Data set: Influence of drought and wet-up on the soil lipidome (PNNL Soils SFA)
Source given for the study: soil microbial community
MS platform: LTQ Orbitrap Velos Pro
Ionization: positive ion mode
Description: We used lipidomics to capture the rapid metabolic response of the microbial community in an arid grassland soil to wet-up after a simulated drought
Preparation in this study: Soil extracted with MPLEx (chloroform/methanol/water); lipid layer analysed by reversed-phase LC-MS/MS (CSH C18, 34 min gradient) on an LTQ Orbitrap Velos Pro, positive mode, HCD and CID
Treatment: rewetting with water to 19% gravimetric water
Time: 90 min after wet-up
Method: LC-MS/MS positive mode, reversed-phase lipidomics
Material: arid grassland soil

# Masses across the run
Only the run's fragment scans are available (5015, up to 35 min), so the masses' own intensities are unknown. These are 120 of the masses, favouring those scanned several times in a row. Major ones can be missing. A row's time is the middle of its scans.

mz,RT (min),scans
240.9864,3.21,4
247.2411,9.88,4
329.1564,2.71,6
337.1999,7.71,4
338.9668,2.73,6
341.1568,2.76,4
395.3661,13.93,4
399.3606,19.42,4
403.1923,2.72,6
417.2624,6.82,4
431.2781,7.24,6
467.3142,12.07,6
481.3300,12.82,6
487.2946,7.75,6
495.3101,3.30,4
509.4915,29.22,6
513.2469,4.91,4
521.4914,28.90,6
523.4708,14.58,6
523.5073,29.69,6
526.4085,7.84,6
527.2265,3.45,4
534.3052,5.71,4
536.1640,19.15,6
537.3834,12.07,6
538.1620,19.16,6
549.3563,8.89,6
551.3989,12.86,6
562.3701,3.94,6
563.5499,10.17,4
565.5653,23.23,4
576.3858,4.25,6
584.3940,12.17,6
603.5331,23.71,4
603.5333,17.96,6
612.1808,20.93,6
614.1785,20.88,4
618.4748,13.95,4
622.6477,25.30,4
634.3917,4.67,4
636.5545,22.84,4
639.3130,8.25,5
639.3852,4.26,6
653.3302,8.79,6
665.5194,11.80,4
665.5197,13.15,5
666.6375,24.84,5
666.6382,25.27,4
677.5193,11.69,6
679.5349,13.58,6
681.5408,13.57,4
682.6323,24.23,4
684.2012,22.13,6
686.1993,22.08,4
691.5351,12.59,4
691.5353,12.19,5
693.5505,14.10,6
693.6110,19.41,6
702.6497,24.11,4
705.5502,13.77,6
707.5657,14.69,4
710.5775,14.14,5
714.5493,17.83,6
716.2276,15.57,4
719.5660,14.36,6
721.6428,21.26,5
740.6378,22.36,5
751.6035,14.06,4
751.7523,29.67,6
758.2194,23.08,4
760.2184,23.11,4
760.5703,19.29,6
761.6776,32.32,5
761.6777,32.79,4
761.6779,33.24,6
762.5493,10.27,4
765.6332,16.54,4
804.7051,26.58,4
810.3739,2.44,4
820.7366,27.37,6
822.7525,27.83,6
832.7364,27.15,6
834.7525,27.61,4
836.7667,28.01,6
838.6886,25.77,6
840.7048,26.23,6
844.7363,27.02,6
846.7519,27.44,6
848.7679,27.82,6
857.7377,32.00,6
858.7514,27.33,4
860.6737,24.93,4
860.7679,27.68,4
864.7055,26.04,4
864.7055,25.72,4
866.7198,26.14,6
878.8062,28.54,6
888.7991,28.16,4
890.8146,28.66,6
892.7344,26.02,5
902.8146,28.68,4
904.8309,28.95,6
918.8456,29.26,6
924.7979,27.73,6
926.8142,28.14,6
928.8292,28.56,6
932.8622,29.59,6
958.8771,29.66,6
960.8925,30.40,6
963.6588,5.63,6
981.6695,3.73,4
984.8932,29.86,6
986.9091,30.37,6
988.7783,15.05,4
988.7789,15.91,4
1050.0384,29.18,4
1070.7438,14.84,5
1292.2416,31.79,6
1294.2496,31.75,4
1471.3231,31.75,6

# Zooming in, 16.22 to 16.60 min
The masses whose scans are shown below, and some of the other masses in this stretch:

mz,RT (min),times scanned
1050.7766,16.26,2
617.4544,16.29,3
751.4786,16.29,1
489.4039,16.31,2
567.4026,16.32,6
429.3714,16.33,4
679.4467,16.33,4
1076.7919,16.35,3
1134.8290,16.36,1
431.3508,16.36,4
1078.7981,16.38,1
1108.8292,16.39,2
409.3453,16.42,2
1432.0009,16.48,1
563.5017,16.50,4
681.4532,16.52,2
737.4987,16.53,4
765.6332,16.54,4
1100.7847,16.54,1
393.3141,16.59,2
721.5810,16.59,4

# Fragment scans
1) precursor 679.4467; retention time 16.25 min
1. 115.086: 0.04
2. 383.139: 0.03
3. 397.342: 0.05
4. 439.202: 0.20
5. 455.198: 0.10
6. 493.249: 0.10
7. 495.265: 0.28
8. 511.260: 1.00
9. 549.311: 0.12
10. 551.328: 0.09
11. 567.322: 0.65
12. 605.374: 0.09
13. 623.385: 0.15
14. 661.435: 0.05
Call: Best ion formula, uncertain: C42H64O5P+. (p = 0.53).
Candidates for C42H63O5P [M+H]+, with the chance of each: CC(C)(C)c1ccc(OP(=O)(Oc2ccc(C(C)(C)C)cc2C(C)(C)C)Oc2ccc(C(C)(C)CO)cc2C(C)(C)C)c(C(C)(C)C)c1 (in silico) 0.14; none of these 0.86
Annotated peaks: 439.202 C26H32O4P+; 455.198 C26H32O5P+; 493.249 C30H38O4P+; 495.265 C30H40O4P+; 511.260 C30H40O5P+; 549.311 C34H46O4P+; 551.328 C34H48O4P+; 567.322 C34H48O5P+; 605.374 C38H54O4P+ loss of C4H10O; 623.385 C38H56O5P+ loss of C4H8; 661.435 C42H62O4P+ loss of H2O

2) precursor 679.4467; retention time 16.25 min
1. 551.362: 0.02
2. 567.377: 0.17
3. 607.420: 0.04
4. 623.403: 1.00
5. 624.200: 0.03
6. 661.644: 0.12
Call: Best ion formula, uncertain: C42H64O5P+. This scan alone may not settle the call.

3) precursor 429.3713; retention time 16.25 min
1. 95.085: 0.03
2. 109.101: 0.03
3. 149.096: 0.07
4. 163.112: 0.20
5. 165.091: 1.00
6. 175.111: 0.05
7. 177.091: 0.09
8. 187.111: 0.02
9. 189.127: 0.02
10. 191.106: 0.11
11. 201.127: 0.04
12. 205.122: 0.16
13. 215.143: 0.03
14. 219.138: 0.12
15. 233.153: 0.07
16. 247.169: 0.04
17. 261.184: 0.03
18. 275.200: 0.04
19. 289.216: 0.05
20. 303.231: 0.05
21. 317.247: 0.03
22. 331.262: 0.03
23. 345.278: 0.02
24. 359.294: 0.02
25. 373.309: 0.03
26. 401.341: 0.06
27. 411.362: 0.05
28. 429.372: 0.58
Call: Composition C29H49O2+; not identified further. (p = 0.98).
Annotated peaks: 149.096 C10H13O+; 163.112 C11H15O+; 165.091 C10H13O2+; 175.111 C12H15O+; 177.091 C11H13O2+; 191.106 C12H15O2+; 205.122 C13H17O2+; 219.138 C14H19O2+; 233.153 C15H21O2+; 247.169 C16H23O2+; 289.216 C19H29O2+; 303.231 C20H31O2+; 401.341 C27H45O2+ loss of C2H4; 411.362 C29H47O+ loss of H2O; 429.372 precursor

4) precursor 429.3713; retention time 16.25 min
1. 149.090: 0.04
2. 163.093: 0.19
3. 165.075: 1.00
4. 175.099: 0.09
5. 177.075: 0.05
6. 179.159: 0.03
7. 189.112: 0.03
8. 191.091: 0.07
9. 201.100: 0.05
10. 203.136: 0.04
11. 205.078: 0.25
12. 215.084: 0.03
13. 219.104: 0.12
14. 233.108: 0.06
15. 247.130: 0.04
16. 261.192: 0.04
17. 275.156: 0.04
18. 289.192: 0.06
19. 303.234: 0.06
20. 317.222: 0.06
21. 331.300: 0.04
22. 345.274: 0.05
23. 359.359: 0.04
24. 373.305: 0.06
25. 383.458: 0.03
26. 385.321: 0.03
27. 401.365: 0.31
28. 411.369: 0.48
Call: Composition C29H49O2+; not identified further. This scan alone may not settle the call. Much of the strong signal is not assigned to this ion.

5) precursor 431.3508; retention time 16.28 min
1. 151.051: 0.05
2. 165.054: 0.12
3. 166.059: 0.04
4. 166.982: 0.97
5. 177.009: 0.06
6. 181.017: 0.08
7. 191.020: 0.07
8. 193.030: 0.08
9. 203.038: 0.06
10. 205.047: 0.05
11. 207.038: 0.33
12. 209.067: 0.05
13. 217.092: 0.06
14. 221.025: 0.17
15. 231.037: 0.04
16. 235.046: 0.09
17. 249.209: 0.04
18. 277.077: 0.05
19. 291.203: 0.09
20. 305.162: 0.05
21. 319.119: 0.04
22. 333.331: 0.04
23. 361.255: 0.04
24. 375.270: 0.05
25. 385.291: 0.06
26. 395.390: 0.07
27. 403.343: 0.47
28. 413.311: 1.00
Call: Best ion formula, uncertain: C28H47O3+. This scan alone may not settle the call. Much of the strong signal is not assigned to this ion.

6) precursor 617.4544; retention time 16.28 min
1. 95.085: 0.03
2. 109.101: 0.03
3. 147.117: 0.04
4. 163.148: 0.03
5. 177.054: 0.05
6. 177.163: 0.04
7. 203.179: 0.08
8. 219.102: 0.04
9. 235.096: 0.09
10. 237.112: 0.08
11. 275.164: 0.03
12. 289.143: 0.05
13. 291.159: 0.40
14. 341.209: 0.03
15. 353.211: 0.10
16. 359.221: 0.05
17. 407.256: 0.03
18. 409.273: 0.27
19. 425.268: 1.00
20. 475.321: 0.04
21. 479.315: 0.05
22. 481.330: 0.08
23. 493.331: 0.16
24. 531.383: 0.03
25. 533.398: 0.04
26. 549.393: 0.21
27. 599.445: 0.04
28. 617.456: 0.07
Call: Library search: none. Candidate ion formulas, none certain: C41H61O4+, score 0.89. Top candidate: [M+H]+ of C41H60O4. Under C41H61O4+: assigned ions: 599.445 C41H59O3+, 549.393 C36H53O4+, 493.331 C32H45O4+, 481.330 C31H45O4+, 479.315 C31H43O4+, 425.268 C27H37O4+, 409.273 C27H37O3+, 359.221 C22H31O4+, 353.211 C23H29O3+, 291.159 C17H23O4+, 289.143 C17H21O4+, 237.112 C13H17O4+, 235.096 C13H15O4+, 219.102 C13H15O3+, 203.179 C15H23+, 177.163 C13H21+, 177.054 C10H9O3+, 147.117 C11H15+. Mass differences fit C5H8 to 549.393.

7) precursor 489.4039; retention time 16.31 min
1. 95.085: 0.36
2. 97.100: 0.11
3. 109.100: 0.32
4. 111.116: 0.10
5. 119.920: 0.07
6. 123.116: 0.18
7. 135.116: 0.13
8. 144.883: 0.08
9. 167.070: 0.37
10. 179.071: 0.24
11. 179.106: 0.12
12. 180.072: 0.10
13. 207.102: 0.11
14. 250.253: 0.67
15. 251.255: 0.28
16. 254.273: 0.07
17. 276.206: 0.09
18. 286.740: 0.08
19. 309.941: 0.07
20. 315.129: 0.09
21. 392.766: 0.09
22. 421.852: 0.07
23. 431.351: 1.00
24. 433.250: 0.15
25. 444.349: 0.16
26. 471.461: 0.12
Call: Best ion formula, uncertain: C30H53N2O3+. This scan alone may not settle the call. (p = 0.76).
Annotated peaks: 95.085 C7H11+; 109.100 C8H13+; 111.116 C8H15+; 123.116 C9H15+; 135.116 C10H15+; 167.070 C9H11O3+; 179.071 C10H11O3+; 179.106 C11H15O2+; 250.253 C17H32N+; 431.351 C28H47O3+ loss of C2H6N2

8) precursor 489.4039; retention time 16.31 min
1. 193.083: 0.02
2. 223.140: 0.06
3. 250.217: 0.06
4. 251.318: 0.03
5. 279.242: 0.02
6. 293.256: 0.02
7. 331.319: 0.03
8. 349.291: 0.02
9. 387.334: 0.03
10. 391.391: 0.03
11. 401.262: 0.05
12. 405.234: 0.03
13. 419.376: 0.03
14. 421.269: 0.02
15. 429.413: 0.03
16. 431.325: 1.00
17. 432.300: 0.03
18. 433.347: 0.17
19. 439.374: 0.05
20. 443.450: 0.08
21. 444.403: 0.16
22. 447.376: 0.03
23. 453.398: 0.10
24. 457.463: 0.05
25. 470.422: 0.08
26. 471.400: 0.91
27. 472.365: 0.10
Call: Best ion formula, uncertain: C30H53N2O3+.

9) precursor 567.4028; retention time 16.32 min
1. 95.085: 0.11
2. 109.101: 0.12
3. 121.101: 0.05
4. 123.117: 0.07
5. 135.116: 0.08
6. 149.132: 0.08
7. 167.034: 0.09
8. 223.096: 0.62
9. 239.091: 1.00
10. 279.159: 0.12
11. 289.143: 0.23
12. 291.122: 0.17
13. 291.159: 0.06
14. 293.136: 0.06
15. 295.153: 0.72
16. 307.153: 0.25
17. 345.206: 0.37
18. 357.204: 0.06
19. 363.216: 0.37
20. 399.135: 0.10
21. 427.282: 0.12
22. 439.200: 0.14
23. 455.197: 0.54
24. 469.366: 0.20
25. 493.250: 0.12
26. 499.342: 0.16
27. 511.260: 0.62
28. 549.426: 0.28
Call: C36H55O5+; most likely C36H54O5 as [M+H]+. No structure assigned. (p = 0.76).
Annotated peaks: 95.085 C7H11+; 109.101 C8H13+; 121.101 C9H13+; 123.117 C9H15+; 135.116 C10H15+; 149.132 C11H17+; 167.034 C8H7O4+; 223.096 C12H15O4+; 239.091 C12H15O5+; 279.159 C16H23O4+; 289.143 C17H21O4+; 291.122 C16H19O5+; 291.159 C17H23O4+; 293.136 C16H21O5+; 295.153 C16H23O5+; 307.153 C17H23O5+; 345.206 C21H29O4+; 357.204 C22H29O4+; 363.216 C21H31O5+; 427.282 C27H39O4+; 469.366 C31H49O3+ loss of C5H6O2; 499.342 C31H47O5+ loss of C5H8

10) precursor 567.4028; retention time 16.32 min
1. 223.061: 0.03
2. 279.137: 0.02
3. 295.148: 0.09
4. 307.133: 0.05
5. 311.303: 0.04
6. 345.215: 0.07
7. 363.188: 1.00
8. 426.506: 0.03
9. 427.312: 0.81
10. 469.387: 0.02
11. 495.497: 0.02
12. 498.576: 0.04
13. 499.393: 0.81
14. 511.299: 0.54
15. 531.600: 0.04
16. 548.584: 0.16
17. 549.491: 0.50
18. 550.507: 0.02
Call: Best ion formula, uncertain: C36H55O5+. This scan alone may not settle the call. Much of the strong signal is not assigned to this ion.

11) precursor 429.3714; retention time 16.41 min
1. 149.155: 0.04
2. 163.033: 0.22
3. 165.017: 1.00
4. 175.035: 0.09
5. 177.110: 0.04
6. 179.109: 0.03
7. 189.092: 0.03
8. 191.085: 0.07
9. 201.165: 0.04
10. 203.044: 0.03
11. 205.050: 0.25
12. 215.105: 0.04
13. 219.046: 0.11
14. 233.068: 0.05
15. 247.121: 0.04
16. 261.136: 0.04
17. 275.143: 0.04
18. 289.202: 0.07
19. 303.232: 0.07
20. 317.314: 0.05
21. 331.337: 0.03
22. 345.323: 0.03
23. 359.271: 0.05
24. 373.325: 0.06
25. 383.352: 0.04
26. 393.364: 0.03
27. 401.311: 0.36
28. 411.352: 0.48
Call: Composition C29H49O2+; not identified further. This scan alone may not settle the call. Much of the strong signal is not assigned to this ion.

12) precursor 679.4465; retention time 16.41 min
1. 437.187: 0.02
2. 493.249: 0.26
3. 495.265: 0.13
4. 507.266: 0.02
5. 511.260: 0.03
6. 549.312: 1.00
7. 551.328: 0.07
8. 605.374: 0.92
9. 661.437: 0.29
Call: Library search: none. Candidate ion formulas, none certain: C42H64O5P+, score 0.45; C32H63N4O11+, score 0.13. Mass differences fit H2O to 661.437.

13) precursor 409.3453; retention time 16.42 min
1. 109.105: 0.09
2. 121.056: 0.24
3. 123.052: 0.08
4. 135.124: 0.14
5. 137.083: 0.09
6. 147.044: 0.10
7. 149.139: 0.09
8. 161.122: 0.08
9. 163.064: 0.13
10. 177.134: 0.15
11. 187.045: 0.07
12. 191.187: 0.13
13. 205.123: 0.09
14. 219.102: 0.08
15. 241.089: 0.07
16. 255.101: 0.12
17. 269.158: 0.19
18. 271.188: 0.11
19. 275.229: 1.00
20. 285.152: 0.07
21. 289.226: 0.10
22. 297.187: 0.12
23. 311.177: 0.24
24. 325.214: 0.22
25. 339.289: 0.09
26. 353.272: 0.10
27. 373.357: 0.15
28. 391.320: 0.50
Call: Composition C29H45O+; not identified further. This scan alone may not settle the call. Much of the strong signal is not assigned to this ion.

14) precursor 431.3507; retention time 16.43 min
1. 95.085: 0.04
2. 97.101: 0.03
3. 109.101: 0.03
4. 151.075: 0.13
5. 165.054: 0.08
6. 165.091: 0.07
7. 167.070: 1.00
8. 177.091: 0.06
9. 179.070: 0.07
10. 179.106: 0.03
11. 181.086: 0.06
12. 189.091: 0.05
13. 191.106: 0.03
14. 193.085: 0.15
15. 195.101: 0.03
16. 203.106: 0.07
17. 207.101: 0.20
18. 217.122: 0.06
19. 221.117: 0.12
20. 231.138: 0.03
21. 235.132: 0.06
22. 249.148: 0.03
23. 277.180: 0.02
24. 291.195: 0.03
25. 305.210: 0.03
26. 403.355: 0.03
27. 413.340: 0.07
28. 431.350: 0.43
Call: Composition C28H47O3+; not identified further. (p = 0.99). Likely class: Prenol lipids.
Annotated peaks: 151.075 C9H11O2+; 165.054 C9H9O3+; 165.091 C10H13O2+; 167.070 C9H11O3+; 177.091 C11H13O2+; 179.070 C10H11O3+; 181.086 C10H13O3+; 189.091 C12H13O2+; 193.085 C11H13O3+; 203.106 C13H15O2+; 207.101 C12H15O3+; 217.122 C14H17O2+; 221.117 C13H17O3+; 235.132 C14H19O3+; 413.340 C28H45O2+ loss of H2O; 431.350 precursor

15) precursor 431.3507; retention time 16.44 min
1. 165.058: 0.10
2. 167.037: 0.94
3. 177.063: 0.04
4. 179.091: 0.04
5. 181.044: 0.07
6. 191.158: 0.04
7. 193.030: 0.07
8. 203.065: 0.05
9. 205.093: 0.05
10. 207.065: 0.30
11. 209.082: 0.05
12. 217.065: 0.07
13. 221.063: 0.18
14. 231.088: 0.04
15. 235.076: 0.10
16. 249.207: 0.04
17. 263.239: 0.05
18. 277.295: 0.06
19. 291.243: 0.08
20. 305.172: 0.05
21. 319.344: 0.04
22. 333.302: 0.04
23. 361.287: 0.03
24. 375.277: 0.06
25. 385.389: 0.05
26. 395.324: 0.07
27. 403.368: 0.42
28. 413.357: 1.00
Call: Composition C28H47O3+; not identified further. This scan alone may not settle the call. Much of the strong signal is not assigned to this ion.

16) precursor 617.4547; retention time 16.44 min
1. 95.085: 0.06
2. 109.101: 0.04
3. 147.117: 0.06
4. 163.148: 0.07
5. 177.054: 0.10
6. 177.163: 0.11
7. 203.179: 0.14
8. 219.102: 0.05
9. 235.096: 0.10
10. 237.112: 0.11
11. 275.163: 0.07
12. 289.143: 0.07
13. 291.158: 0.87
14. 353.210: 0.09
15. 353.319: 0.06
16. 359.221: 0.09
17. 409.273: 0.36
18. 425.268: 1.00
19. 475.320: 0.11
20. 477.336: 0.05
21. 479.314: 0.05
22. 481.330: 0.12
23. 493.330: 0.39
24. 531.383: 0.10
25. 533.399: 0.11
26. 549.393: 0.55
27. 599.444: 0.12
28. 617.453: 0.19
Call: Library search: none. Candidate ion formulas, none certain: C41H61O4+, score 0.89. Top candidate: [M+H]+ of C41H60O4. Under C41H61O4+: assigned product ions: 599.444 C41H59O3+, 549.393 C36H53O4+, 533.399 C36H53O3+, 531.383 C36H51O3+, 493.330 C32H45O4+, 481.330 C31H45O4+, 479.314 C31H43O4+, 477.336 C32H45O3+, 475.320 C32H43O3+, 425.268 C27H37O4+, 409.273 C27H37O3+, 359.221 C22H31O4+, 353.319 C26H41+, 353.210 C23H29O3+, 291.158 C17H23O4+, 289.143 C17H21O4+, 275.163 C17H23O3+, 237.112 C13H17O4+, 235.096 C13H15O4+, 219.102 C13H15O3+, 203.179 C15H23+, 177.163 C13H21+, 177.054 C10H9O3+, 163.148 C12H19+, 147.117 C11H15+, 109.101 C8H13+, 95.085 C7H11+. Mass differences fit H2O to 599.444, C5H8 to 549.393.

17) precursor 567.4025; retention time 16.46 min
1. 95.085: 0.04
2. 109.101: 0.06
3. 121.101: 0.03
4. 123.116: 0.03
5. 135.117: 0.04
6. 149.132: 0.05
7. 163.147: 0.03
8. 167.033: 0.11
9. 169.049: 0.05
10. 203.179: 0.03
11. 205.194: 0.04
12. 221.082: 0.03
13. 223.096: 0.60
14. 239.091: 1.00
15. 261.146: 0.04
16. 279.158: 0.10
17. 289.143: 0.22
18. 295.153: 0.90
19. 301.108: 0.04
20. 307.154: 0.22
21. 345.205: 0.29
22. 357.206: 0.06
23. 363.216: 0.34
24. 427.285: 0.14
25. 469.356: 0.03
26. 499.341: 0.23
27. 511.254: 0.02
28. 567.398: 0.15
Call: Tentatively Furoadhyperforin B, CCC(C)C(=O)C12C(=O)C3=C(OC(C(C)(C)O)C3)C(CC=C(C)C)(CC(CC=C(C)C)C1(C)CCC=C(C)C)C2=O or a related isomer (C36H54O5, [M+H]+). (p = 0.52). Likely class: Prenol lipids.
Annotated peaks: 95.085 C7H11+; 109.101 C8H13+; 149.132 C11H17+; 167.033 C8H7O4+; 169.049 C8H9O4+; 223.096 C12H15O4+; 239.091 C12H15O5+; 279.158 C16H23O4+; 289.143 C17H21O4+; 295.153 C16H23O5+; 307.154 C17H23O5+; 345.205 C21H29O4+; 357.206 C22H29O4+; 363.216 C21H31O5+; 427.285 C27H39O4+; 499.341 C31H47O5+ loss of C5H8; 567.398 precursor

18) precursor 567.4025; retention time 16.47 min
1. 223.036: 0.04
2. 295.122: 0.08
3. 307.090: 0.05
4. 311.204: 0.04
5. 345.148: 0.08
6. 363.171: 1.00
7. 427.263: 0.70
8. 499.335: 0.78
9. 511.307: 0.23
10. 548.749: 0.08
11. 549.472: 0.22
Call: Composition C36H55O5+; not identified further. This scan alone may not settle the call. Much of the strong signal is not assigned to this ion.

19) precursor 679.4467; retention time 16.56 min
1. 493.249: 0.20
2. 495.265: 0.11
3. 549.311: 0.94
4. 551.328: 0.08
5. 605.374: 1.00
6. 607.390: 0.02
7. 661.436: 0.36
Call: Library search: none. Candidate ion formulas, none certain: C42H64O5P+, score 0.46; C49H59O2+, score 0.28; C32H63N4O11+, score 0.19. Mass differences fit H2O to 661.436.

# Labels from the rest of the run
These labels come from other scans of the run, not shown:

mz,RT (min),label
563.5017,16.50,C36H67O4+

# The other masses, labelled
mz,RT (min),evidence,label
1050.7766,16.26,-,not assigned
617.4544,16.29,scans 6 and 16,not assigned
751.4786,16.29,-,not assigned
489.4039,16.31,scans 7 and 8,tentatively C30H53N2O3+
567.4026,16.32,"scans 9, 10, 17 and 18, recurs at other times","tentatively Furoadhyperforin B or an isomer, C36H54O5 [M+H]+ (perhaps background, or a peak's tail)"
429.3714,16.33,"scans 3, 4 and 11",C29H49O2+
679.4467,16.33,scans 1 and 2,tentatively C42H64O5P+
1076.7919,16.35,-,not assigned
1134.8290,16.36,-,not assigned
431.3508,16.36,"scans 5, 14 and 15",tentatively C28H47O3+ (the spectrum may be mixed)
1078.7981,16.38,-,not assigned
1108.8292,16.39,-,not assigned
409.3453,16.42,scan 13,probably C29H45O+ (the spectrum may be mixed)
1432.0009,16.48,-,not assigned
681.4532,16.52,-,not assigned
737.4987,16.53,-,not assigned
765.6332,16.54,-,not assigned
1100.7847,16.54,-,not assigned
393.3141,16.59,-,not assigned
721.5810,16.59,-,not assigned